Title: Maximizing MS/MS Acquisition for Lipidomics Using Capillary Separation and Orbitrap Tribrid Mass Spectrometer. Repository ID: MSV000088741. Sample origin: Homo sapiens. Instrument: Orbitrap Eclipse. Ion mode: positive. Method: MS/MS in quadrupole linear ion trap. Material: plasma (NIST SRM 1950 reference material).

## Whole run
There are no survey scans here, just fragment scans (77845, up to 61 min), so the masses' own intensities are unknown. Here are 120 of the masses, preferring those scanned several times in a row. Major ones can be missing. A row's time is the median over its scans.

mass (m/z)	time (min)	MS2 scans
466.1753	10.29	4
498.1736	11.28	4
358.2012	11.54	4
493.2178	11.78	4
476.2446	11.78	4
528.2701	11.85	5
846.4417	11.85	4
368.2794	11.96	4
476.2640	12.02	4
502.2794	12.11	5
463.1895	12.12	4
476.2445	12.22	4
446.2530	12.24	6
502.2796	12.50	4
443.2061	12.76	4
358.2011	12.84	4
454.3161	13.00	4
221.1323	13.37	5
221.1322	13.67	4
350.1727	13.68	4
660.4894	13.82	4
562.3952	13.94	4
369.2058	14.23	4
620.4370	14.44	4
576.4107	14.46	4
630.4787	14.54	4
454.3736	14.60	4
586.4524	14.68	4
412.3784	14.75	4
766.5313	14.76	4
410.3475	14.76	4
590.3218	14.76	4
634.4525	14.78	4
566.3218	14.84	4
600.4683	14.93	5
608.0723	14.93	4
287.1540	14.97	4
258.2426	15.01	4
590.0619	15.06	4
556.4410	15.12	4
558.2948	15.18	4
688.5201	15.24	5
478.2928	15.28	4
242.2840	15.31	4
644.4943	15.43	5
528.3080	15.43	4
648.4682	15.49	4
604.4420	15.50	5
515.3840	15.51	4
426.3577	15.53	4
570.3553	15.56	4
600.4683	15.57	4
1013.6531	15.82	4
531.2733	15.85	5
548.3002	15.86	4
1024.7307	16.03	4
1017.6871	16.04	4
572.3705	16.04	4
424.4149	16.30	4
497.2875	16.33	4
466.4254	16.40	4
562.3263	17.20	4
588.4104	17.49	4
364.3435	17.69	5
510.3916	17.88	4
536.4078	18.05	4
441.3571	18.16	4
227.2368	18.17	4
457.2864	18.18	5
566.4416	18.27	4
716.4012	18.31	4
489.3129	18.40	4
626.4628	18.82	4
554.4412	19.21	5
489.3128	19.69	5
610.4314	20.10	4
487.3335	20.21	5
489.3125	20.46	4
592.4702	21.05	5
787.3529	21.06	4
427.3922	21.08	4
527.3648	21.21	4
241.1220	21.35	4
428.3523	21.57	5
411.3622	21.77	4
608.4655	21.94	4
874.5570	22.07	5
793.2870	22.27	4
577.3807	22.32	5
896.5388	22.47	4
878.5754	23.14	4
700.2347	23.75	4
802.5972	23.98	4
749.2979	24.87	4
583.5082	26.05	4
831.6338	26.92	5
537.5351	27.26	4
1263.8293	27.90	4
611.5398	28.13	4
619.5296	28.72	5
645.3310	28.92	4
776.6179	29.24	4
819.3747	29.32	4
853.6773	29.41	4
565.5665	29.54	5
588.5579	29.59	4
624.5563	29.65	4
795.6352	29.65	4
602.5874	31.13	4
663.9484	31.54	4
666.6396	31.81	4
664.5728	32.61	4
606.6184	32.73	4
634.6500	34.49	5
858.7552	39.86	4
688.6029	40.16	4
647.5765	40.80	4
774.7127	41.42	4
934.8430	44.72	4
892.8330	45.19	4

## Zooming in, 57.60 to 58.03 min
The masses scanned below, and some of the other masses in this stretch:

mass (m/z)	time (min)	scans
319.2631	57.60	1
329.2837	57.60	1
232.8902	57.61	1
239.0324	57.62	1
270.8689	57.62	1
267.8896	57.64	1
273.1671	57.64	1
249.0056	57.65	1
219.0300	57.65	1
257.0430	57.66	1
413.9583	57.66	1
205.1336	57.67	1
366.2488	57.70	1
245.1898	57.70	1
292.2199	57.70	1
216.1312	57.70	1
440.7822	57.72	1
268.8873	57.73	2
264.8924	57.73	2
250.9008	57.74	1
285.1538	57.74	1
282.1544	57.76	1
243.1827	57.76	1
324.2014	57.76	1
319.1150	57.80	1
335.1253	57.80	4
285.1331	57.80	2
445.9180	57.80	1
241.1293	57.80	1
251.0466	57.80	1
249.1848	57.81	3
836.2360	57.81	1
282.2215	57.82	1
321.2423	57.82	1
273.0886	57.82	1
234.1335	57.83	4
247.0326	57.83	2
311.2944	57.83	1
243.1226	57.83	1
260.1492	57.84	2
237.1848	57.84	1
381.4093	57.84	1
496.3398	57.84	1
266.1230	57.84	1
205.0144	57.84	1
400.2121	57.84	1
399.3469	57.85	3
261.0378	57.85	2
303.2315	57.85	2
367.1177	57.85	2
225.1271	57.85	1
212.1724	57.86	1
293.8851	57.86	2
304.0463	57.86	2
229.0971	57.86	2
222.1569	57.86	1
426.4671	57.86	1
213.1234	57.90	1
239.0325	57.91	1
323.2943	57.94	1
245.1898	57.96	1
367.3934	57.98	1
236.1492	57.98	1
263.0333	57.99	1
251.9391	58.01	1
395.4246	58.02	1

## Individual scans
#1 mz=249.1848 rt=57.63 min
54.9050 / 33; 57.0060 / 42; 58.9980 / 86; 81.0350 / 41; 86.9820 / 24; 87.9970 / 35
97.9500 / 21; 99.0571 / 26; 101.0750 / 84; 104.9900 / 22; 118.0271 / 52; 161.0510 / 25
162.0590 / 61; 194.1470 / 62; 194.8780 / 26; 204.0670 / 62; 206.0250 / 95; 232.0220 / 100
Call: Ion formula probably C16H25O2+. A better scan would help confirm this. Some main peaks are unassigned, so the spectrum may be mixed.

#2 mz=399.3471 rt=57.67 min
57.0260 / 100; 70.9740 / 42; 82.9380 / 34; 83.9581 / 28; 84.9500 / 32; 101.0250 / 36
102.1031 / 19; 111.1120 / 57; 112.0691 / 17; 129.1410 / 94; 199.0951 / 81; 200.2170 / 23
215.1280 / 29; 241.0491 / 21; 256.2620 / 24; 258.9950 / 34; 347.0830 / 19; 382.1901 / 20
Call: Ion formula probably C24H47O4+. Some main peaks are unassigned, so the spectrum may be mixed.

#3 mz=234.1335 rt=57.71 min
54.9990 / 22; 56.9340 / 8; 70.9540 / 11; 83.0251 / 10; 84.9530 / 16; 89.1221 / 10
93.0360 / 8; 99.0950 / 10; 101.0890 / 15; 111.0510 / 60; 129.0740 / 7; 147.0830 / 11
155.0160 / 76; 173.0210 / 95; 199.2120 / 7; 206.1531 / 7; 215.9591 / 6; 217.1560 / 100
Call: Ion formula probably C10H20NO5+. Some main peaks are unassigned, so the spectrum may be mixed.

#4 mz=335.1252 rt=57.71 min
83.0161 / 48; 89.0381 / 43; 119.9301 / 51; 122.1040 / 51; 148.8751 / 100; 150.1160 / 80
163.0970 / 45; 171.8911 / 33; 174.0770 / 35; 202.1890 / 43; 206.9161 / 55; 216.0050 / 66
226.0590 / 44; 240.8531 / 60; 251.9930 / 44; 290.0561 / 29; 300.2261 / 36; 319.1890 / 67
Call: No confident formula. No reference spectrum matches.

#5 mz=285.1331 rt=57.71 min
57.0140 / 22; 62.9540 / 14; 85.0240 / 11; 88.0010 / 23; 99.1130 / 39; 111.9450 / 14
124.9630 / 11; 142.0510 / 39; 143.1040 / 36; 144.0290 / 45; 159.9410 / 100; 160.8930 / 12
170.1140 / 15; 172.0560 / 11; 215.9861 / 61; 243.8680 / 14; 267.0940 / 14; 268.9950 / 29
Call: No confident formula. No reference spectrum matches.

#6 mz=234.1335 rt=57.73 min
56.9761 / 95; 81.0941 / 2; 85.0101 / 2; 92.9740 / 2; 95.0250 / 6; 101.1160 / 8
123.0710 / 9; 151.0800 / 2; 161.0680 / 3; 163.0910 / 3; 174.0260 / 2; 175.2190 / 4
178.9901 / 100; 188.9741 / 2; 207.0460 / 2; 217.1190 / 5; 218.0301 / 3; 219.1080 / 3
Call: Ion formula probably C10H20NO5+. Another ion of the same compound would help confirm this. Some main peaks are unassigned, so the spectrum may be mixed.

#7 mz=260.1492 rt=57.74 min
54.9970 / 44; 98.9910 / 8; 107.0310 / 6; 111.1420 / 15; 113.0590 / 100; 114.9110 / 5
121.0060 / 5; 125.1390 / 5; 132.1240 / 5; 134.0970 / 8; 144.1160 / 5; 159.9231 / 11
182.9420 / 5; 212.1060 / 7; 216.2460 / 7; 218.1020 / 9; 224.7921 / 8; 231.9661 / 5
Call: The ion is C12H22NO5+.
Peak formulas, by exact mass: m/z 113.0590 C6H9O2+; m/z 134.0970 C9H12N+; m/z 218.1020 C9H16NO5+

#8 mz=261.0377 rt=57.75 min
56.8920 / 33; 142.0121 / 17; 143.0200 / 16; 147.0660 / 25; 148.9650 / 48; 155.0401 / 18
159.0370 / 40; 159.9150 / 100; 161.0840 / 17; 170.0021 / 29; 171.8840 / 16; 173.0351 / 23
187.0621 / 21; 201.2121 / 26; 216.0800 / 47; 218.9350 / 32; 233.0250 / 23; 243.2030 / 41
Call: No confident formula. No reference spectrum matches.

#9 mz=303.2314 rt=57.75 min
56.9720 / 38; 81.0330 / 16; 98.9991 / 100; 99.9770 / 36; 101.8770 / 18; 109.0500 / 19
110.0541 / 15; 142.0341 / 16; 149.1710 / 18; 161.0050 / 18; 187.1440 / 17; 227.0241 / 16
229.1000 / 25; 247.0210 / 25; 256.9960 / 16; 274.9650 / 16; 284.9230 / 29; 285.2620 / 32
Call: Ion formula probably C20H31O2+. A better scan would help confirm this. Some main peaks are unassigned, so the spectrum may be mixed.

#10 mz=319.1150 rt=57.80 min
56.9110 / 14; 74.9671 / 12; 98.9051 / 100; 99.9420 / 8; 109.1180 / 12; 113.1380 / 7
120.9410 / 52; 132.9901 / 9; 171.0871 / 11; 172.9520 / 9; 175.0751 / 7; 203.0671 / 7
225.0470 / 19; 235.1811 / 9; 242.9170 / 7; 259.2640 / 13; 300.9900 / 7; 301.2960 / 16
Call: No confident formula. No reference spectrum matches.

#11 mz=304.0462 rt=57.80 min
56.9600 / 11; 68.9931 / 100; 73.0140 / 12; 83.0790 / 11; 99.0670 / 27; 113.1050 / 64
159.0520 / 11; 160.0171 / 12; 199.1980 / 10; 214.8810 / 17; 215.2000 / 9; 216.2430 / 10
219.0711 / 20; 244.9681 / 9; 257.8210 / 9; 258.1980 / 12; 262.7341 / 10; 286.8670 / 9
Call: No confident formula. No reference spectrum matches.

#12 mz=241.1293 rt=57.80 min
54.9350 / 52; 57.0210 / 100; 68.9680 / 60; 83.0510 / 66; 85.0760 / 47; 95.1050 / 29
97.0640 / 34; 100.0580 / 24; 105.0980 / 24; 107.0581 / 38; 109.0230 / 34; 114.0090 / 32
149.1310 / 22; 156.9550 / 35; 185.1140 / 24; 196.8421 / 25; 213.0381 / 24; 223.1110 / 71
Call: No confident formula. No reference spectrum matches.

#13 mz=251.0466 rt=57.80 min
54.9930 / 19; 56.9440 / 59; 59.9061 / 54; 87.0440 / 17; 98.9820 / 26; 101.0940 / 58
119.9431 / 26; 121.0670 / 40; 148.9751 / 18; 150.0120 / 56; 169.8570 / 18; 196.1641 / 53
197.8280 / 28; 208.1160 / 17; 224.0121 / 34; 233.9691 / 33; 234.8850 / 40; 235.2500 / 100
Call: No confident formula. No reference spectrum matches.

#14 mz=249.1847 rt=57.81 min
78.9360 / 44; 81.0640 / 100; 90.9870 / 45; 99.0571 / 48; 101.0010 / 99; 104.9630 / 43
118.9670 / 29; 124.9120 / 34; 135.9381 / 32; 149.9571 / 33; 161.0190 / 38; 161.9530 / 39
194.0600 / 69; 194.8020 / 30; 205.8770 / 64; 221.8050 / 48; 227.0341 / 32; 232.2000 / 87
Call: Ion formula probably C16H25O2+. A better scan would help confirm this. Some main peaks are unassigned, so the spectrum may be mixed.

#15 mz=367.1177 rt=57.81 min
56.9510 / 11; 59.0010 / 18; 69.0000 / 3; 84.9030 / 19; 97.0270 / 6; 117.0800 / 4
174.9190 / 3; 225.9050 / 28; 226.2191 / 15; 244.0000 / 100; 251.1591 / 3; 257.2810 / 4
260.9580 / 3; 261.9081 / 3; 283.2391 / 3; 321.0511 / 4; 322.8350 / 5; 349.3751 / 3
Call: Ion formula probably C21H19O6+.

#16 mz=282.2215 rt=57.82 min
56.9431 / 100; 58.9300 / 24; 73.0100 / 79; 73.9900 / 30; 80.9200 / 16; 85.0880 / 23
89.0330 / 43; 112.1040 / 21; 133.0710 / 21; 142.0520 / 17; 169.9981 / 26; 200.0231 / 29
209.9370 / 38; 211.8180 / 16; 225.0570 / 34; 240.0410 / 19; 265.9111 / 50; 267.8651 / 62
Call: No confident formula. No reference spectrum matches.

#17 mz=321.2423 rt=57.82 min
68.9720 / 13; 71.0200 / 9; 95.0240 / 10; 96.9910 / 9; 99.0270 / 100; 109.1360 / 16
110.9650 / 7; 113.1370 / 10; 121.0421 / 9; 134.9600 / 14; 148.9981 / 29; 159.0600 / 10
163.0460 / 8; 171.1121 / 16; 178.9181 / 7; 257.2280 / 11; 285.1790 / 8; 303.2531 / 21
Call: Ion formula probably C20H33O3+. Some main peaks are unassigned, so the spectrum may be mixed.

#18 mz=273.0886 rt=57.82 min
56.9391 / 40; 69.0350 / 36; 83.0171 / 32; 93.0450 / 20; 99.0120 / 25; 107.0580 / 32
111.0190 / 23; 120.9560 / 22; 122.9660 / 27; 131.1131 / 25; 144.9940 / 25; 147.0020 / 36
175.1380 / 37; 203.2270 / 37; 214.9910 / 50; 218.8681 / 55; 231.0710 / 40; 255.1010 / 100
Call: No confident formula. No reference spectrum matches.

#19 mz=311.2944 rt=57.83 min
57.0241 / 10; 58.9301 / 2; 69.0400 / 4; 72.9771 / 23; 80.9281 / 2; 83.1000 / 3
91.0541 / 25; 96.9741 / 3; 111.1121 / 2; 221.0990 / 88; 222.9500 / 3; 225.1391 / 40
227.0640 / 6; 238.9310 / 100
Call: Ion formula probably C20H39O2+. Some main peaks are unassigned, so the spectrum may be mixed.

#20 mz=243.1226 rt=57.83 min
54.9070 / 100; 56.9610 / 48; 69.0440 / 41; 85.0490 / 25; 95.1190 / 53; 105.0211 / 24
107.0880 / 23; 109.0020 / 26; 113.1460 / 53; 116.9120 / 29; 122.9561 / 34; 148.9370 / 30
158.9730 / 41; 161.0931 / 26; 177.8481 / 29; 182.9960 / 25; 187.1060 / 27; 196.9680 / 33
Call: Ion formula probably C12H19O5+. Another ion of the same compound would help confirm this. Some main peaks are unassigned, so the spectrum may be mixed.

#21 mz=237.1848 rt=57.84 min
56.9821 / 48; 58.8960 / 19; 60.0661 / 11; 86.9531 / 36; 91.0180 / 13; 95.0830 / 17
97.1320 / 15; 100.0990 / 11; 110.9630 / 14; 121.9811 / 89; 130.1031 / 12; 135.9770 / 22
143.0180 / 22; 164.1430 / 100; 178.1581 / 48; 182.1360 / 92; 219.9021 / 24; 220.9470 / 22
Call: Ion formula probably C15H25O2+. Some main peaks are unassigned, so the spectrum may be mixed.

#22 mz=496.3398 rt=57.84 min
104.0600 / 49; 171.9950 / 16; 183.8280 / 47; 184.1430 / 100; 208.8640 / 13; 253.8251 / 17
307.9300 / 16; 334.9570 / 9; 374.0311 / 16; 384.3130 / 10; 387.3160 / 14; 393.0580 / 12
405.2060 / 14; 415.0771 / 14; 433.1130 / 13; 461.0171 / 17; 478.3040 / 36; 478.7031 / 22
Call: Ion formula probably C24H51NO7P+. A better scan would help confirm this. Some main peaks are unassigned, so the spectrum may be mixed.

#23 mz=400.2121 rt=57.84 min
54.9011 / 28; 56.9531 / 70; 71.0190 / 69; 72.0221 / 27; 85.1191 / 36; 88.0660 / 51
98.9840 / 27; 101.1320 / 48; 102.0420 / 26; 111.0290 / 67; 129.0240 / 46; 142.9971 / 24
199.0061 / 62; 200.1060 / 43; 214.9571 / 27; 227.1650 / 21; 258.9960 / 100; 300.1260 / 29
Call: No confident formula. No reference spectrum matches.

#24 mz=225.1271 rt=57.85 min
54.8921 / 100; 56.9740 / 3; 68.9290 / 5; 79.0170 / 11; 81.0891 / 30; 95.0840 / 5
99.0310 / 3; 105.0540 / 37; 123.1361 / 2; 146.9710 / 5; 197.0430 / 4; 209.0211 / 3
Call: No confident formula. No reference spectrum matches.

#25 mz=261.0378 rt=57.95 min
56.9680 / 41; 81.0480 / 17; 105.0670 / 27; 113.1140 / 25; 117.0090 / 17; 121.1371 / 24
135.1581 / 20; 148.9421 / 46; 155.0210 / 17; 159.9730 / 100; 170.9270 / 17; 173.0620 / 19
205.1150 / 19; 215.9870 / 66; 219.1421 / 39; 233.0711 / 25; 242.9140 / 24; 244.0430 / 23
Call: No confident formula. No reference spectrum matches.

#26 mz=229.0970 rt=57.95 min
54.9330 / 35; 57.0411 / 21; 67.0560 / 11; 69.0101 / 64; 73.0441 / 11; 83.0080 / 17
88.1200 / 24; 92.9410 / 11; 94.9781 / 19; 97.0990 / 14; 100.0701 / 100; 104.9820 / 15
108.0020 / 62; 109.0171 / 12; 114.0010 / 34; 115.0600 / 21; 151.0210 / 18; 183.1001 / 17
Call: Ion formula probably C13H13N2O2+. A better scan would help confirm this. Some main peaks are unassigned, so the spectrum may be mixed.

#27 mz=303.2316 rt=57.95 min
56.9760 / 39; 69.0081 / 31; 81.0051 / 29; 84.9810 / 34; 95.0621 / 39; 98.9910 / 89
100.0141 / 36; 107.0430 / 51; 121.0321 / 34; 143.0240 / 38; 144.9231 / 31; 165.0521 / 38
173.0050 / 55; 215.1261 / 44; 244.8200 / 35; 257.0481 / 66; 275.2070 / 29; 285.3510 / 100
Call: Ion formula probably C20H31O2+. Some main peaks are unassigned, so the spectrum may be mixed.

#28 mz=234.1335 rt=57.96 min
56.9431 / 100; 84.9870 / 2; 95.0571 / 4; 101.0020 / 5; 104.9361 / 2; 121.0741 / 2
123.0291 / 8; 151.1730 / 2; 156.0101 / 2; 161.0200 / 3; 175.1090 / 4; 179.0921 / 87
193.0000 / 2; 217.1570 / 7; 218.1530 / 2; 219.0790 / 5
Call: Ion formula probably C10H20NO5+. Another ion of the same compound would help confirm this. Some main peaks are unassigned, so the spectrum may be mixed.

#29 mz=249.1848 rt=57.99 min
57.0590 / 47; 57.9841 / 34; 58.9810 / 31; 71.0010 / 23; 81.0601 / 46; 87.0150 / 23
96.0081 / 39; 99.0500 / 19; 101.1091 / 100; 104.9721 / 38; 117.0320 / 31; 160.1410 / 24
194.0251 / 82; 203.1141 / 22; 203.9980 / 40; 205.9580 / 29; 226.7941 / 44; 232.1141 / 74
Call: Ion formula probably C16H25O2+. A better scan would help confirm this. Some main peaks are unassigned, so the spectrum may be mixed.

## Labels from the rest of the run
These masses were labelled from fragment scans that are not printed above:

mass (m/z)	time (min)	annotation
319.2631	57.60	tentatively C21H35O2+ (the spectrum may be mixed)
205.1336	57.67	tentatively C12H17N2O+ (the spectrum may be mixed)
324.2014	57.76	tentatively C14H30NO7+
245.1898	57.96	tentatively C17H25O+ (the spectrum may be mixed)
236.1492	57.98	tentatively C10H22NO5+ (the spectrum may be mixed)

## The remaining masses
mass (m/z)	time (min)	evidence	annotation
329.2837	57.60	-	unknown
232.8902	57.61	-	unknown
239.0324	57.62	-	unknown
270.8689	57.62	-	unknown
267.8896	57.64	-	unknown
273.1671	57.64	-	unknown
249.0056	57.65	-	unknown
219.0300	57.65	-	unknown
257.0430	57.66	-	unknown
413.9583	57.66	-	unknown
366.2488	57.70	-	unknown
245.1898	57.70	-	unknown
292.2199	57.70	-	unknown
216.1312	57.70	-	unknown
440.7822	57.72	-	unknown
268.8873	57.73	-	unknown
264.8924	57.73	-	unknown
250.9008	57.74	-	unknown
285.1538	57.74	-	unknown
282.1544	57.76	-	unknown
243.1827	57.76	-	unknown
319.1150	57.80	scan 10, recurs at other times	unknown (perhaps background, or a peak's tail)
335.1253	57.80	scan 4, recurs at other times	unknown (perhaps background, or a peak's tail)
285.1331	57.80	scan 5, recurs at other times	unknown (perhaps background, or a peak's tail)
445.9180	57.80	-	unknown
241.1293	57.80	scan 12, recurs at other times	unknown (perhaps background, or a peak's tail)
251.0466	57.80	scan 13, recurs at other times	unknown (perhaps background, or a peak's tail)
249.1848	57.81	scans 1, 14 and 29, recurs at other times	tentatively C16H25O2+ (the spectrum may be mixed) (perhaps background, or a peak's tail)
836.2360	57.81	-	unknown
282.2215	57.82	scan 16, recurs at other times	unknown (perhaps background, or a peak's tail)
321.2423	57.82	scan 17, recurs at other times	tentatively C20H33O3+ (the spectrum may be mixed) (perhaps background, or a peak's tail)
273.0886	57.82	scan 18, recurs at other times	unknown (perhaps background, or a peak's tail)
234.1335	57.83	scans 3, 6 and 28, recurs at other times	tentatively C10H20NO5+ (the spectrum may be mixed) (perhaps background, or a peak's tail)
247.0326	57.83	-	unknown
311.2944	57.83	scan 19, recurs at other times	tentatively C20H39O2+ (the spectrum may be mixed) (perhaps background, or a peak's tail)
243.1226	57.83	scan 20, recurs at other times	tentatively C12H19O5+ (the spectrum may be mixed) (perhaps background, or a peak's tail)
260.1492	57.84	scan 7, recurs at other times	C12H22NO5+ (perhaps background, or a peak's tail)
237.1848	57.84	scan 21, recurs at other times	tentatively C15H25O2+ (the spectrum may be mixed) (perhaps background, or a peak's tail)
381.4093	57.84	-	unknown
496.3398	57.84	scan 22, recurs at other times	tentatively C24H51NO7P+ (the spectrum may be mixed) (perhaps background, or a peak's tail)
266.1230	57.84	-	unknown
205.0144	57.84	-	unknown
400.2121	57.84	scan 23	unknown
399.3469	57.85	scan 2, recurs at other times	tentatively C24H47O4+ (the spectrum may be mixed) (perhaps background, or a peak's tail)
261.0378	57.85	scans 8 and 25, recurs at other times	unknown (perhaps background, or a peak's tail)
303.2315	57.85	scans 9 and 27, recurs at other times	tentatively C20H31O2+ (the spectrum may be mixed) (perhaps background, or a peak's tail)
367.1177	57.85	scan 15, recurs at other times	tentatively C21H19O6+ (perhaps background, or a peak's tail)
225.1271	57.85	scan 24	unknown
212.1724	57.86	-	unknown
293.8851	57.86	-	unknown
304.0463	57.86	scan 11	unknown
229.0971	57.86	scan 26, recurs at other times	tentatively C13H13N2O2+ (the spectrum may be mixed) (perhaps background, or a peak's tail)
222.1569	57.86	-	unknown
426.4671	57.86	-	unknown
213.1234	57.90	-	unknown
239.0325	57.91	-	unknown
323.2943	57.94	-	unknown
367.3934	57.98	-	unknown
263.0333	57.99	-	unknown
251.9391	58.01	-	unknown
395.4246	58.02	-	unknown